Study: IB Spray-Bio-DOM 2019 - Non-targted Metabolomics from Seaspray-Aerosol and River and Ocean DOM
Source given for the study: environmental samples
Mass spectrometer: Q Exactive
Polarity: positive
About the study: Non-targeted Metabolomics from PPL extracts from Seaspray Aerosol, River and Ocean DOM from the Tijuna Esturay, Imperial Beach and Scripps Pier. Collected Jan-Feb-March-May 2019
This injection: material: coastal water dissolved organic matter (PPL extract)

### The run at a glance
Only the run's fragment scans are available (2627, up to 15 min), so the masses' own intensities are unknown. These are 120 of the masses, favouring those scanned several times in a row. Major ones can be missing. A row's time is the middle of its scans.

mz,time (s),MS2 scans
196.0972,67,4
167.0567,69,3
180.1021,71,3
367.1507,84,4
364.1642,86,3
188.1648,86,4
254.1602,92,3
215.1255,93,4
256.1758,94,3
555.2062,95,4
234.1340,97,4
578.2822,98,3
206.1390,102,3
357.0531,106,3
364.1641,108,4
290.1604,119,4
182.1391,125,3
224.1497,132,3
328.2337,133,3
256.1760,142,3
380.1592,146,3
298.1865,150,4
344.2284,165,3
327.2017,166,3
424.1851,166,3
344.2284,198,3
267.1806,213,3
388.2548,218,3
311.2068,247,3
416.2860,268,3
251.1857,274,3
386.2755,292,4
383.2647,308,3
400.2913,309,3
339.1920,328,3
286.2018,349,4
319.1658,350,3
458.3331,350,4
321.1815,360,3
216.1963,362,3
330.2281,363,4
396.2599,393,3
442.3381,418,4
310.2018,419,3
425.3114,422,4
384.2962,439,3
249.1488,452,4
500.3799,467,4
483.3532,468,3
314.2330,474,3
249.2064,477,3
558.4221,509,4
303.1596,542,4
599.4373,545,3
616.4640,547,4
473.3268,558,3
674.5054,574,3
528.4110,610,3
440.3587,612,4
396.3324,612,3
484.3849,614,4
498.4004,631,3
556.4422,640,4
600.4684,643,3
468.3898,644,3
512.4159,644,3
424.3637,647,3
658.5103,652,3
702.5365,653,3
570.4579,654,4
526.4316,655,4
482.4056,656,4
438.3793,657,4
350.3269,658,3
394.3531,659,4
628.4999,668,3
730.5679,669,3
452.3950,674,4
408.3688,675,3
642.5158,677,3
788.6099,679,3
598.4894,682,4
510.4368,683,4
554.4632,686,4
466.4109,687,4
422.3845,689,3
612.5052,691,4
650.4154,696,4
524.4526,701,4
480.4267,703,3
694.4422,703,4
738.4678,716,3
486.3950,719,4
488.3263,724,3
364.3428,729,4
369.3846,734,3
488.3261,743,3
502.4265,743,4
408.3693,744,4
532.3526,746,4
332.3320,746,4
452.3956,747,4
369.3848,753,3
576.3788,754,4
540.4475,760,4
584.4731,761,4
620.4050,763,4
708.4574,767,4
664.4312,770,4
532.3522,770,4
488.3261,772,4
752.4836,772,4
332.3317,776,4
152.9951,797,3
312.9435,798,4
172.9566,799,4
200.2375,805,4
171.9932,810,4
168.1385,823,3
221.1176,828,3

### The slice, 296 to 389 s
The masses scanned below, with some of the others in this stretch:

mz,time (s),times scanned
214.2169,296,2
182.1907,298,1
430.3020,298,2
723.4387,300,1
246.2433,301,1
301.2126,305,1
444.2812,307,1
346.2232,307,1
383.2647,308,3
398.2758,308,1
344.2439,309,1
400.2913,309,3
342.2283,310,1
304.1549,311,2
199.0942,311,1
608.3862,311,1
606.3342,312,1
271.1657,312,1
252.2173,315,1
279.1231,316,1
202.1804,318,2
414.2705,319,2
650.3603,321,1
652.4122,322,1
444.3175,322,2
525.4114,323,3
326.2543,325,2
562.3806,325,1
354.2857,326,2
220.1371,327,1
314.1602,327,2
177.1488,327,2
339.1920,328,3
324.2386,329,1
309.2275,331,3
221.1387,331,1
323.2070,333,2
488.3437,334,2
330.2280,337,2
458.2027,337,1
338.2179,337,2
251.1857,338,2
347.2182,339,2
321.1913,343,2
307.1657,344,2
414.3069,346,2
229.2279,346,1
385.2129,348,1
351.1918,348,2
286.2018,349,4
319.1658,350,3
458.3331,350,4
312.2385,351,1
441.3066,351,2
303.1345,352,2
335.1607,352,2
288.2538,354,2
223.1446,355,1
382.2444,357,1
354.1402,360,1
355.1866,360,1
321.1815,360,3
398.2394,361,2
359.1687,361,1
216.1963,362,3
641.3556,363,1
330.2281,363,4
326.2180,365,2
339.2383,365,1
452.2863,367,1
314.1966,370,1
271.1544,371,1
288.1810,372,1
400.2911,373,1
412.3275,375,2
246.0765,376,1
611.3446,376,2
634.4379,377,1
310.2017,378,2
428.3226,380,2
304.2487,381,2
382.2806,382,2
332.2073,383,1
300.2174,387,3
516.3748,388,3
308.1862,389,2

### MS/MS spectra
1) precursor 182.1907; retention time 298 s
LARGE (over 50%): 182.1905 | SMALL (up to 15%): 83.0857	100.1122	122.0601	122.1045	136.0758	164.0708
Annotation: The ion is C12H24N+. Likely class: Organonitrogen compounds.
Peaks:
- 182.1905: C12H24N+ precursor
- 100.1122: C6H14N+
- 83.0857: C6H11+

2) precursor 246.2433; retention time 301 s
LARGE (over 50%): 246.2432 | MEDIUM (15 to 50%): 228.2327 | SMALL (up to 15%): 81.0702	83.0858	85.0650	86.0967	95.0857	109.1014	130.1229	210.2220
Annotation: The ion is C14H32NO2+.
Peaks:
- 246.2432: C14H32NO2+ precursor
- 228.2327: C14H30NO+
- 210.2220: C14H28N+
- 130.1229: C7H16NO+
- 109.1014: C8H13+
- 95.0857: C7H11+
- 86.0967: C5H12N+
- 85.0650: C5H9O+
- 83.0858: C6H11+
- 81.0702: C6H9+

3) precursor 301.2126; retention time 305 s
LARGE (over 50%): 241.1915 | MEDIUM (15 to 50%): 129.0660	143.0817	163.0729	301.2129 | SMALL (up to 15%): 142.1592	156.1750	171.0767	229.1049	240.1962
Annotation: Tentative composition C15H29N2O4+. This ion alone may not settle the call.
Peaks:
- 301.2129: C15H29N2O4+ precursor
- 241.1915: C13H25N2O2+
- 240.1962: C14H26NO2+
- 171.0767: C7H11N2O3+
- 156.1750: C10H22N+
- 143.0817: C6H11N2O2+
- 142.1592: C9H20N+
- 129.0660: C5H9N2O2+

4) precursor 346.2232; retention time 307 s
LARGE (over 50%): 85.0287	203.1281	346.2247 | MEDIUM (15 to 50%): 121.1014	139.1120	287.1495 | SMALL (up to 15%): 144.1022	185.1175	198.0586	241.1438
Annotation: [M+H]+ of CAR 10:1;O2, C17H31NO6 (rule-based lipid annotation). The places of the oxygens and of any double bond are not determined.
Peaks:
- 346.2247: C17H32NO6+ precursor
- 287.1495: C14H23O6+
- 241.1438: C13H21O4+
- 203.1281: C10H19O4+
- 185.1175: C10H17O3+
- 144.1022: C7H14NO2+
- 139.1120: C9H15O+
- 121.1014: C9H13+
- 85.0287: C4H5O2+

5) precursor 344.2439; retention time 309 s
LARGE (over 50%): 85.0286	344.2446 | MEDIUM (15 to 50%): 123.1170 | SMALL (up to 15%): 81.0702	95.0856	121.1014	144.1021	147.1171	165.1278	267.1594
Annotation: Lipid: CAR 11:1;O (C18H33NO5, [M+H]+). Only the carbons, unsaturation and extra oxygens of the chain are known.
Peaks:
- 344.2446: C18H34NO5+ precursor
- 267.1594: C15H23O4+
- 165.1278: C11H17O+
- 147.1171: C11H15+
- 123.1170: C9H15+
- 121.1014: C9H13+
- 95.0856: C7H11+
- 85.0286: C4H5O2+
- 81.0702: C6H9+

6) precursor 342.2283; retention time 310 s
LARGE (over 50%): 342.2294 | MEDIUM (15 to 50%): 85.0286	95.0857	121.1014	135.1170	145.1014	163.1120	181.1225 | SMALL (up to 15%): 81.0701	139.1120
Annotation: Lipid: CAR 11:2;O (C18H31NO5, [M+H]+). The places of the oxygens and of any double bond are not determined.
Peaks:
- 342.2294: C18H32NO5+ precursor
- 181.1225: C11H17O2+
- 163.1120: C11H15O+
- 145.1014: C11H13+
- 139.1120: C9H15O+
- 135.1170: C10H15+
- 121.1014: C9H13+
- 95.0857: C7H11+
- 85.0286: C4H5O2+
- 81.0701: C6H9+

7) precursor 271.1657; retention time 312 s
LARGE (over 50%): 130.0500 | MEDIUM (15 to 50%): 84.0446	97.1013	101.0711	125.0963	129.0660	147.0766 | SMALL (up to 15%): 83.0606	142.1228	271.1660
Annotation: C13H23N2O4+; most likely C13H22N2O4 as [M+H]+. No structure assigned. Likely class: Carboxylic acids and derivatives.
Peaks:
- 271.1660: C13H23N2O4+ precursor
- 147.0766: C5H11N2O3+
- 142.1228: C8H16NO+
- 130.0500: C5H8NO3+
- 129.0660: C5H9N2O2+
- 125.0963: C8H13O+
- 101.0711: C4H9N2O+
- 97.1013: C7H13+
- 84.0446: C4H6NO+
- 83.0606: C4H7N2+

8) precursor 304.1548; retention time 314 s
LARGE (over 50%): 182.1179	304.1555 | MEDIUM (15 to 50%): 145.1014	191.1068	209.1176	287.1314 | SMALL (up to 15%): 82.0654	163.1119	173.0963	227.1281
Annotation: The ion is C17H22NO4+.
Peaks:
- 304.1555: C17H22NO4+ precursor
- 227.1281: C12H19O4+
- 209.1176: C12H17O3+
- 191.1068: C12H15O2+
- 182.1179: C10H16NO2+
- 173.0963: C12H13O+
- 163.1119: C11H15O+
- 145.1014: C11H13+
- 82.0654: C5H8N+

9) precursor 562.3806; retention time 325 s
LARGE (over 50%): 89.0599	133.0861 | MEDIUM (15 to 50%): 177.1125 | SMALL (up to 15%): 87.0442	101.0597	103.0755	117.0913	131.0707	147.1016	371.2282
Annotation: C25H56NO12+; most likely C25H52O12 as [M+NH4]+. No structure assigned. Likely class: Organooxygen compounds.
Peaks:
- 371.2282: C16H35O9+
- 177.1125: C8H17O4+
- 147.1016: C7H15O3+
- 117.0913: C6H13O2+
- 103.0755: C5H11O2+
- 89.0599: C4H9O2+
- 87.0442: C4H7O2+
Chance of each structure for C25H52O12 [M+NH4]+:
- 6% CC(C)OCCOCCOCCOCCOCCOCCOCCOCCOCCOCCOCCO
- 5% CCOCCOCCOCCOCCOCCOCCOCCOCCOCCOCCOCCOC
- 4% CC(COCCOCCOCCOCCOCCO)OCC(C)OCC(C)OCCOCCOCCO (in silico)
- 85% not listed

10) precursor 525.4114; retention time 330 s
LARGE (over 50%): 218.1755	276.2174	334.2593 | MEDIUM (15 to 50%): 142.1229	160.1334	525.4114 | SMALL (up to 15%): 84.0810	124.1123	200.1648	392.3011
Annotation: C26H57N2O8+; most likely C26H56N2O8 as [M+H]+. No structure assigned. Likely class: Organooxygen compounds.
Peaks:
- 525.4114: C26H57N2O8+ precursor
- 392.3011: C20H42NO6+
- 334.2593: C17H36NO5+
- 276.2174: C14H30NO4+
- 218.1755: C11H24NO3+
- 200.1648: C11H22NO2+
- 160.1334: C8H18NO2+
- 142.1229: C8H16NO+
- 124.1123: C8H14N+
- 84.0810: C5H10N+
Chance of each structure for C26H56N2O8 [M+H]+:
- 48% CC(O)COC(C)CN(CCN(CC(C)OCC(C)O)CC(C)OCC(C)O)CC(C)OCC(C)O
- 4% CC(CO)OCC(C)N(CCN(CC(C)OC(C)CO)C(C)COC(C)CO)CC(C)OC(C)CO
- 48% not listed

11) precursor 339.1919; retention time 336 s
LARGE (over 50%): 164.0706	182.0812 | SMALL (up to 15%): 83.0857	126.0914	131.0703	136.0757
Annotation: Best formula C17H26N2O5 as [M+H]+; not identified further.
Peaks:
- 182.0812: C9H12NO3+
- 164.0706: C9H10NO2+
- 136.0757: C8H10NO+

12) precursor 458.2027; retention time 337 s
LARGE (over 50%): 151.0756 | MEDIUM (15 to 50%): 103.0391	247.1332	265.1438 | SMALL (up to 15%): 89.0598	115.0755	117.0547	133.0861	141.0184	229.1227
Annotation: C21H32NO10+; most likely C21H28O10 as [M+NH4]+. No structure assigned. Likely class: Organooxygen compounds.
Peaks:
- 265.1438: C15H21O4+
- 247.1332: C15H19O3+
- 229.1227: C15H17O2+
- 151.0756: C9H11O2+
- 141.0184: C6H5O4+
- 117.0547: C5H9O3+
- 115.0755: C6H11O2+
- 103.0391: C4H7O3+
- 89.0598: C4H9O2+
Chance of each structure for C21H28O10 [M+NH4]+:
- 45% gamma-CEHC glucuronide, Cc1c(OC2OC(C(=O)O)C(O)C(O)C2O)cc2c(c1C)OC(C)(CCC(=O)O)CC2
- 55% not listed

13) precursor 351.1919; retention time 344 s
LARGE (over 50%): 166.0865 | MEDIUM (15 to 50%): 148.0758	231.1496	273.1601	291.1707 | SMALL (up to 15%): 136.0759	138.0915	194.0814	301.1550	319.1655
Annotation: Tentative composition C18H27N2O5+.
Peaks:
- 319.1655: C17H23N2O4+
- 301.1550: C17H21N2O3+
- 291.1707: C16H23N2O3+
- 273.1601: C16H21N2O2+
- 231.1496: C14H19N2O+
- 194.0814: C10H12NO3+
- 166.0865: C9H12NO2+
- 148.0758: C9H10NO+
- 138.0915: C8H12NO+
- 136.0759: C8H10NO+

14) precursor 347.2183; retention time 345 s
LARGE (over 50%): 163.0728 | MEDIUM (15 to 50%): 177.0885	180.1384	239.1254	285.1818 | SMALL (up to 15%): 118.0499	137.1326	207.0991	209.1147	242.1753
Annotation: The ion is C16H31N2O6+. A better scan would help confirm this.

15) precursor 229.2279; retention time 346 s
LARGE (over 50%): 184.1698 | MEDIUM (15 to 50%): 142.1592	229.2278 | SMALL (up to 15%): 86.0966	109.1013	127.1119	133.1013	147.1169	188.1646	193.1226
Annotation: Likely N-[3-(dimethylamino)propyl]octanamide, CCCCCCCC(=O)NCCCN(C)C (C13H28N2O, [M+H]+).
Peaks:
- 229.2278: C13H29N2O+ precursor
- 184.1698: C11H22NO+
- 142.1592: C9H20N+
- 127.1119: C8H15O+ (piece *C(=O)CCCCCCC)
Chance of each structure for C13H28N2O [M+H]+:
- 76% N-[3-(dimethylamino)propyl]octanamide, CCCCCCCC(=O)NCCCN(C)C
- 24% not listed

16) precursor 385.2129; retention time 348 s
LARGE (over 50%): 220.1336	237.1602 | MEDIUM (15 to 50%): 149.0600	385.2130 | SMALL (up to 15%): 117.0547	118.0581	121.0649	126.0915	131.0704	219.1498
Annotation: The ion is C22H29N2O4+.
Peaks:
- 385.2130: C22H29N2O4+ precursor
- 237.1602: C13H21N2O2+
- 220.1336: C13H18NO2+
- 219.1498: C13H19N2O+
- 149.0600: C9H9O2+
- 121.0649: C8H9O+
- 117.0547: C5H9O3+

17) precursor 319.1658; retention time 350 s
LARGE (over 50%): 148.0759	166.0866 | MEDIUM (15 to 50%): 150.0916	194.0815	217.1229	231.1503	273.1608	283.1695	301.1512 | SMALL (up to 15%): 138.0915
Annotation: C17H23N2O4+; most likely C17H22N2O4 as [M+H]+. No structure assigned.
Peaks:
- 273.1608: C16H21N2O2+
- 231.1503: C14H19N2O+
- 217.1229: C14H17O2+
- 194.0815: C10H12NO3+
- 166.0866: C9H12NO2+
- 150.0916: C9H12NO+
- 148.0759: C9H10NO+
- 138.0915: C8H12NO+

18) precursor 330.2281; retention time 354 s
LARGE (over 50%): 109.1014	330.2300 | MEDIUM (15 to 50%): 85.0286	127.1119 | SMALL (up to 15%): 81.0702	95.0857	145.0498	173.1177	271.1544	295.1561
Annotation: Formula candidates: C17H32NO5+, score 0.77. If C17H32NO5+: fragments: 271.1544 C14H23O5+, 173.1177 C9H17O3+, 145.0498 C6H9O4+, 127.1119 C8H15O+, 109.1014 C8H13+, 95.0857 C7H11+, 85.0286 C4H5O2+, 81.0702 C6H9+.

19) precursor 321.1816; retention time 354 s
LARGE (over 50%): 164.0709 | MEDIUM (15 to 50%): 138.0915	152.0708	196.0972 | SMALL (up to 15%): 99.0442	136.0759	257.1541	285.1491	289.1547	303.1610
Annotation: Tentative composition C17H25N2O4+.
Peaks:
- 289.1547: C16H21N2O3+
- 196.0972: C10H14NO3+
- 164.0709: C9H10NO2+
- 152.0708: C8H10NO2+
- 138.0915: C8H12NO+
- 136.0759: C8H10NO+
- 99.0442: C5H7O2+

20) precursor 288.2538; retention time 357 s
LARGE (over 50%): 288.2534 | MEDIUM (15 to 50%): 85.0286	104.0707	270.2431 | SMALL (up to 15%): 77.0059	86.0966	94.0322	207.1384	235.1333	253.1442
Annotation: Tentative composition C16H34NO3+. A better scan would help confirm this.
Peaks:
- 288.2534: C16H34NO3+ precursor
- 270.2431: C16H32NO2+
- 104.0707: C4H10NO2+
- 86.0966: C5H12N+
- 85.0286: C4H5O2+

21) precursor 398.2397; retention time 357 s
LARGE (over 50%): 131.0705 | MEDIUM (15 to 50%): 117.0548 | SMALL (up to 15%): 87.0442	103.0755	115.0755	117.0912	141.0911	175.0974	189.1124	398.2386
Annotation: C17H36NO9+; most likely C17H32O9 as [M+NH4]+. No structure assigned.
Peaks:
- 398.2386: C17H36NO9+ precursor
- 189.1124: C9H17O4+
- 131.0705: C6H11O3+
- 117.0912: C6H13O2+
- 117.0548: C5H9O3+
- 103.0755: C5H11O2+
- 87.0442: C4H7O2+

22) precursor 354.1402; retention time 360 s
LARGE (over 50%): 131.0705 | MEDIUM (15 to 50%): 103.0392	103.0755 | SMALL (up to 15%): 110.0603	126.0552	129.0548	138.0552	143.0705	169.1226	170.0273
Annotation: Formula candidates: C13H24NO10+, score 0.85. If C13H24NO10+: fragments: 169.1226 C10H17O2+, 143.0705 C7H11O3+, 131.0705 C6H11O3+, 129.0548 C6H9O3+, 103.0755 C5H11O2+, 103.0392 C4H7O3+.

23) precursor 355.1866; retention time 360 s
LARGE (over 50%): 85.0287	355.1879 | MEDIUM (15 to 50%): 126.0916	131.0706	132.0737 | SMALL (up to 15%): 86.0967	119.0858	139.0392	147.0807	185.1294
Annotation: C17H27N2O6+; most likely C17H26N2O6 as [M+H]+. No structure assigned.
Peaks:
- 355.1879: C17H27N2O6+ precursor
- 185.1294: C9H17N2O2+
- 147.0807: C10H11O+
- 139.0392: C7H7O3+
- 131.0706: C6H11O3+
- 126.0916: C7H12NO+
- 119.0858: C9H11+
- 86.0967: C5H12N+
- 85.0287: C4H5O2+

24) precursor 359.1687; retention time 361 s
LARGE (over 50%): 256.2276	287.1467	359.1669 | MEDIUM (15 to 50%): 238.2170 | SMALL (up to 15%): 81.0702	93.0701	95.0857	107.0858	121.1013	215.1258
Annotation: Tentative composition C15H28NaO8+. A better scan would help confirm this.

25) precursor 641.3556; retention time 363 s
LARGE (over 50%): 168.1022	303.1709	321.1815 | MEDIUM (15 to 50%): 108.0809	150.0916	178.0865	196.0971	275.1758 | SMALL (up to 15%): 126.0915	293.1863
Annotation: The ion is C34H49N4O8+. This ion alone may not settle the call.
Peaks:
- 321.1815: C17H25N2O4+
- 303.1709: C17H23N2O3+
- 293.1863: C16H25N2O3+
- 275.1758: C16H23N2O2+
- 196.0971: C10H14NO3+
- 178.0865: C10H12NO2+
- 168.1022: C9H14NO2+
- 150.0916: C9H12NO+
- 126.0915: C7H12NO+
- 108.0809: C7H10N+

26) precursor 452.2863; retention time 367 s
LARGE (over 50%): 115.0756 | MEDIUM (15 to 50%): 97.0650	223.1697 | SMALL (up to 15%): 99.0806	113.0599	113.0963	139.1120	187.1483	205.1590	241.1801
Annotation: Tentative composition C21H42NO9+.
Peaks:
- 241.1801: C14H25O3+
- 223.1697: C14H23O2+
- 205.1590: C14H21O+
- 187.1483: C14H19+
- 139.1120: C9H15O+
- 115.0756: C6H11O2+
- 113.0963: C7H13O+
- 113.0599: C6H9O2+
- 99.0806: C6H11O+
- 97.0650: C6H9O+
Chance of each structure for C21H38O9 [M+NH4]+:
- 21% COCC1OC(OC(CCCCCC(C)=O)CCCCCC(=O)O)C(O)C(O)C1O
- 79% not listed

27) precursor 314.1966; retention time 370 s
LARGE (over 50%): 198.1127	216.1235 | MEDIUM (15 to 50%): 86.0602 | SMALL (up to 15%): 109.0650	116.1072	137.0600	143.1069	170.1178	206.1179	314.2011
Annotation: The ion is C16H28NO5+.
Peaks:
- 216.1235: C10H18NO4+
- 198.1127: C10H16NO3+
- 170.1178: C9H16NO2+
- 143.1069: C8H15O2+
- 137.0600: C8H9O2+
- 116.1072: C6H14NO+
- 109.0650: C7H9O+
- 86.0602: C4H8NO+

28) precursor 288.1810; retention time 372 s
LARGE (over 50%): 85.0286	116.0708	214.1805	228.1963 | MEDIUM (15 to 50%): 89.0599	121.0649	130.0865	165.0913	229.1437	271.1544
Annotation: [M+H]+ of CAR 7:1;O, C14H25NO5 (rule-based lipid annotation). The places of the oxygens and of any double bond are not determined.
Peaks:
- 271.1544: C14H23O5+
- 229.1437: C12H21O4+
- 214.1805: C12H24NO2+
- 130.0865: C6H12NO2+
- 121.0649: C8H9O+
- 116.0708: C5H10NO2+
- 89.0599: C4H9O2+
- 85.0286: C4H5O2+

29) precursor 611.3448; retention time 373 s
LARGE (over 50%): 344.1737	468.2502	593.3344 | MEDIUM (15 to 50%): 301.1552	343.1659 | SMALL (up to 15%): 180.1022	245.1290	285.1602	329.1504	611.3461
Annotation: C33H47N4O7+; most likely C33H46N4O7 as [M+H]+. No structure assigned.
Peaks:
- 611.3461: C33H47N4O7+ precursor
- 593.3344: C33H45N4O6+
- 468.2502: C26H34N3O5+
- 344.1737: C19H24N2O4+•
- 343.1659: C19H23N2O4+
- 329.1504: C18H21N2O4+
- 301.1552: C17H21N2O3+
- 285.1602: C17H21N2O2+
- 245.1290: C14H17N2O2+
- 180.1022: C10H14NO2+

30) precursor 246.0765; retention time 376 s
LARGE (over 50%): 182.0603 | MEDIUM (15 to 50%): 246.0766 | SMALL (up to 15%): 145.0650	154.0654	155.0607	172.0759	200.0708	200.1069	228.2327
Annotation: C13H12NO4+; most likely C13H11NO4 as [M+H]+. No structure assigned.
Peaks:
- 246.0766: C13H12NO4+ precursor
- 182.0603: C12H8NO+
- 154.0654: C11H8N+

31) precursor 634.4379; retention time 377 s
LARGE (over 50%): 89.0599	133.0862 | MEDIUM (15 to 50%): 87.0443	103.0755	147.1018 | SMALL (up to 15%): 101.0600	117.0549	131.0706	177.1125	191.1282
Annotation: C29H64NO13+; most likely C29H60O13 as [M+NH4]+. No structure assigned.
Peaks:
- 191.1282: C9H19O4+
- 177.1125: C8H17O4+
- 147.1018: C7H15O3+
- 131.0706: C6H11O3+
- 117.0549: C5H9O3+
- 103.0755: C5H11O2+
- 101.0600: C5H9O2+
- 89.0599: C4H9O2+
- 87.0443: C4H7O2+

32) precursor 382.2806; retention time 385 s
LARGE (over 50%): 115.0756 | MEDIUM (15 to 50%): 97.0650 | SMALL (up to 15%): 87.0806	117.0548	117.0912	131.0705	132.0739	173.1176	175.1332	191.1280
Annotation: C18H40NO7+; most likely C18H36O7 as [M+NH4]+. No structure assigned. Likely class: Organooxygen compounds.
Peaks:
- 175.1332: C9H19O3+
- 173.1176: C9H17O3+
- 131.0705: C6H11O3+
- 117.0912: C6H13O2+
- 115.0756: C6H11O2+
- 97.0650: C6H9O+
Chance of each structure for C18H36O7 [M+NH4]+:
- 7% CC(O)COC(C)COC(C)COC(C)COC(C)COCC1CO1 (in silico)
- 4% CC(O)COC(C)COCC(C)OCC(C)OCC1COC(C)(C)O1
- 3% CC(=O)COCC(C)OCC(C)OCC(C)OCC(C)OCC(C)O (in silico)
- 86% not listed

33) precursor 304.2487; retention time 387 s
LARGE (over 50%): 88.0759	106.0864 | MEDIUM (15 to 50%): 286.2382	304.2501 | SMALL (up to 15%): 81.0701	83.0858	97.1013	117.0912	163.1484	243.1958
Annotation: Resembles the [M+H]+ spectrum of a known compound (O=C(CCCCCCCCCO)N(CCO)CCO, m/z 276.2169); the precursor differs by +C2H4. Ion C16H34NO4+, neutral C16H33NO4. Probably C2H4 more (chain two carbons longer, or two methyls); the site is not known. The scaffold is a hypothesis.
Peaks:
- 304.2501: C16H34NO4+ precursor
- 286.2382: C16H32NO3+
- 243.1958: C14H27O3+
- 163.1484: C12H19+
- 106.0864: C4H12NO2+
- 97.1013: C7H13+
- 88.0759: C4H10NO+
- 83.0858: C6H11+
- 81.0701: C6H9+

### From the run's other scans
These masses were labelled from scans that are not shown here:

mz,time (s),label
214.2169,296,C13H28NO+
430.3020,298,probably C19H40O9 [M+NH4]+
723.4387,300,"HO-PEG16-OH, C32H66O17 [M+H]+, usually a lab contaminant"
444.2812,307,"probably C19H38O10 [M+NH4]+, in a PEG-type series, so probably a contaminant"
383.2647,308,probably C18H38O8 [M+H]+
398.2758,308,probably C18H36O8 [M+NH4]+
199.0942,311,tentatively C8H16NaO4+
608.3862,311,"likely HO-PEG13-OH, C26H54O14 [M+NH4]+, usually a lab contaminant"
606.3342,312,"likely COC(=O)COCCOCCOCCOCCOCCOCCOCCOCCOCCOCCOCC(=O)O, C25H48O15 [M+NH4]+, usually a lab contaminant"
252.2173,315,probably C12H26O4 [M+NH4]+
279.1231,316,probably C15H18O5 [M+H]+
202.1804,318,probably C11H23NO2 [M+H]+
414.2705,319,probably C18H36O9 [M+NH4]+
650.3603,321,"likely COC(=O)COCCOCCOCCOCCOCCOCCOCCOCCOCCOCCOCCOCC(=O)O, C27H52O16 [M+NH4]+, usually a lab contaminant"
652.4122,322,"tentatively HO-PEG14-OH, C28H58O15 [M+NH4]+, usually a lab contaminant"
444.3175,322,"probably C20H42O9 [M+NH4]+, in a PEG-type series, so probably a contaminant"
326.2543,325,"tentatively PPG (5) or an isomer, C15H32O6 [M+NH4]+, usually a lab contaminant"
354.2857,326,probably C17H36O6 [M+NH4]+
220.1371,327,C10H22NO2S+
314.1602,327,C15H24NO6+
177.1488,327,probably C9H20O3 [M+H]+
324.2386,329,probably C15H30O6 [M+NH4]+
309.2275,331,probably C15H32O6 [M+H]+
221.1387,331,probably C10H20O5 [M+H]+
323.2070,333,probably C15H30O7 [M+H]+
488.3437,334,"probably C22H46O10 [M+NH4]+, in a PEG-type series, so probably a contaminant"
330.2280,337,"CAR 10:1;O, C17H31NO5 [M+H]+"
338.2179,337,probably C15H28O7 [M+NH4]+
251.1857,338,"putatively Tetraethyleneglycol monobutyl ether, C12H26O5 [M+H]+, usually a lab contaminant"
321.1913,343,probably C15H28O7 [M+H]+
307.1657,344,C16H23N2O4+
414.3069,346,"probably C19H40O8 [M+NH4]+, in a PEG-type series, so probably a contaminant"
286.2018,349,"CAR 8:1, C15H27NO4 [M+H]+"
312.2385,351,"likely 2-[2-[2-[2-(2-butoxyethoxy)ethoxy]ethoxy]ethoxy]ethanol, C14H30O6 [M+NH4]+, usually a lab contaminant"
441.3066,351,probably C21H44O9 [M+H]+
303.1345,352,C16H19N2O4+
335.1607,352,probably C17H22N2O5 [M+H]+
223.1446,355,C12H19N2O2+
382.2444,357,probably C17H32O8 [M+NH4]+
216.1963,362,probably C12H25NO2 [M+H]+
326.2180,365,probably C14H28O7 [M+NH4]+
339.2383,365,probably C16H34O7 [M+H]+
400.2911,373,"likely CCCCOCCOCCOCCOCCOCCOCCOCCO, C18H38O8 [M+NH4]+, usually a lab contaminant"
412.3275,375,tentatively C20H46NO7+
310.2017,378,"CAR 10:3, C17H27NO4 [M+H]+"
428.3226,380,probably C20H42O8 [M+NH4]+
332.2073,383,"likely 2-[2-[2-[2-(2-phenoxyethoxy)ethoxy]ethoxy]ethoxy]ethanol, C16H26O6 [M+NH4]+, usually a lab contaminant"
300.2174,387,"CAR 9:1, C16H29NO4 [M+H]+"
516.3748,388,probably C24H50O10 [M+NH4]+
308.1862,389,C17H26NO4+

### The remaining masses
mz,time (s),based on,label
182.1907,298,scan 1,C12H24N+
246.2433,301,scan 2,C14H32NO2+
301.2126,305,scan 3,tentatively C15H29N2O4+
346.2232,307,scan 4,"CAR 10:1;O2, C17H31NO6 [M+H]+"
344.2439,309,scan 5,"CAR 11:1;O, C18H33NO5 [M+H]+"
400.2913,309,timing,probably [M+NH4]+ of the molecule that gives 383.2647 (C18H38O8)
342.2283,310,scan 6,"CAR 11:2;O, C18H31NO5 [M+H]+"
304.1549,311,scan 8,C17H22NO4+
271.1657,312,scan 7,probably C13H22N2O4 [M+H]+
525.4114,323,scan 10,probably C26H56N2O8 [M+H]+
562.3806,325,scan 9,probably C25H52O12 [M+NH4]+
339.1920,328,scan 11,probably C17H26N2O5 [M+H]+
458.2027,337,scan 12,probably C21H28O10 [M+NH4]+
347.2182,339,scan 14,probably C16H31N2O6+
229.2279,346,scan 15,"likely N-[3-(dimethylamino)propyl]octanamide, C13H28N2O [M+H]+, usually a lab contaminant"
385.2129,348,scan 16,C22H29N2O4+
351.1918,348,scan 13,tentatively C18H27N2O5+
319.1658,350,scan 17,probably C17H22N2O4 [M+H]+
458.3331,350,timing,probably [M+NH4]+ of the molecule that gives 441.3066 (C21H44O9)
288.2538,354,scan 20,tentatively C16H34NO3+
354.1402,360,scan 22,unlabelled
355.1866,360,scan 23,probably C17H26N2O6 [M+H]+
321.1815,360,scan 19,tentatively C17H25N2O4+
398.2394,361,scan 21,probably C17H32O9 [M+NH4]+
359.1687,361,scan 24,tentatively C15H28NaO8+
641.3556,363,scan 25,probably C34H49N4O8+
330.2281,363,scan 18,unlabelled
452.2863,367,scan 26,tentatively C21H42NO9+
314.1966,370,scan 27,C16H28NO5+
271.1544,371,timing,"probably [M+H-NH3]+ of the molecule that gives 288.1810 (CAR 7:1;O), though it lies in a PEG-type series"
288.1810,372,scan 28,"CAR 7:1;O, C14H25NO5 [M+H]+, though it lies in a PEG-type series"
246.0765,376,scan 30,probably C13H11NO4 [M+H]+
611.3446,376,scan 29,probably C33H46N4O7 [M+H]+
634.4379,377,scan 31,probably C29H60O13 [M+NH4]+
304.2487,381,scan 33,probably C16H33NO4 [M+H]+
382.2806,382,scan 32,probably C18H36O7 [M+NH4]+

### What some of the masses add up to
- At 308 s, 2 masses probably come from one molecule, C18H38O8: 383.2647 [M+H]+ and 400.2913 [M+NH4]+.
- At 351 s, 2 masses probably come from one molecule, C21H44O9: 441.3066 [M+H]+ and 458.3331 [M+NH4]+.
- At 372 s, 2 masses probably come from one molecule, CAR 7:1;O (C14H25NO5), though it lies in a PEG-type series: 288.1810 [M+H]+ and 271.1544 [M+H-NH3]+.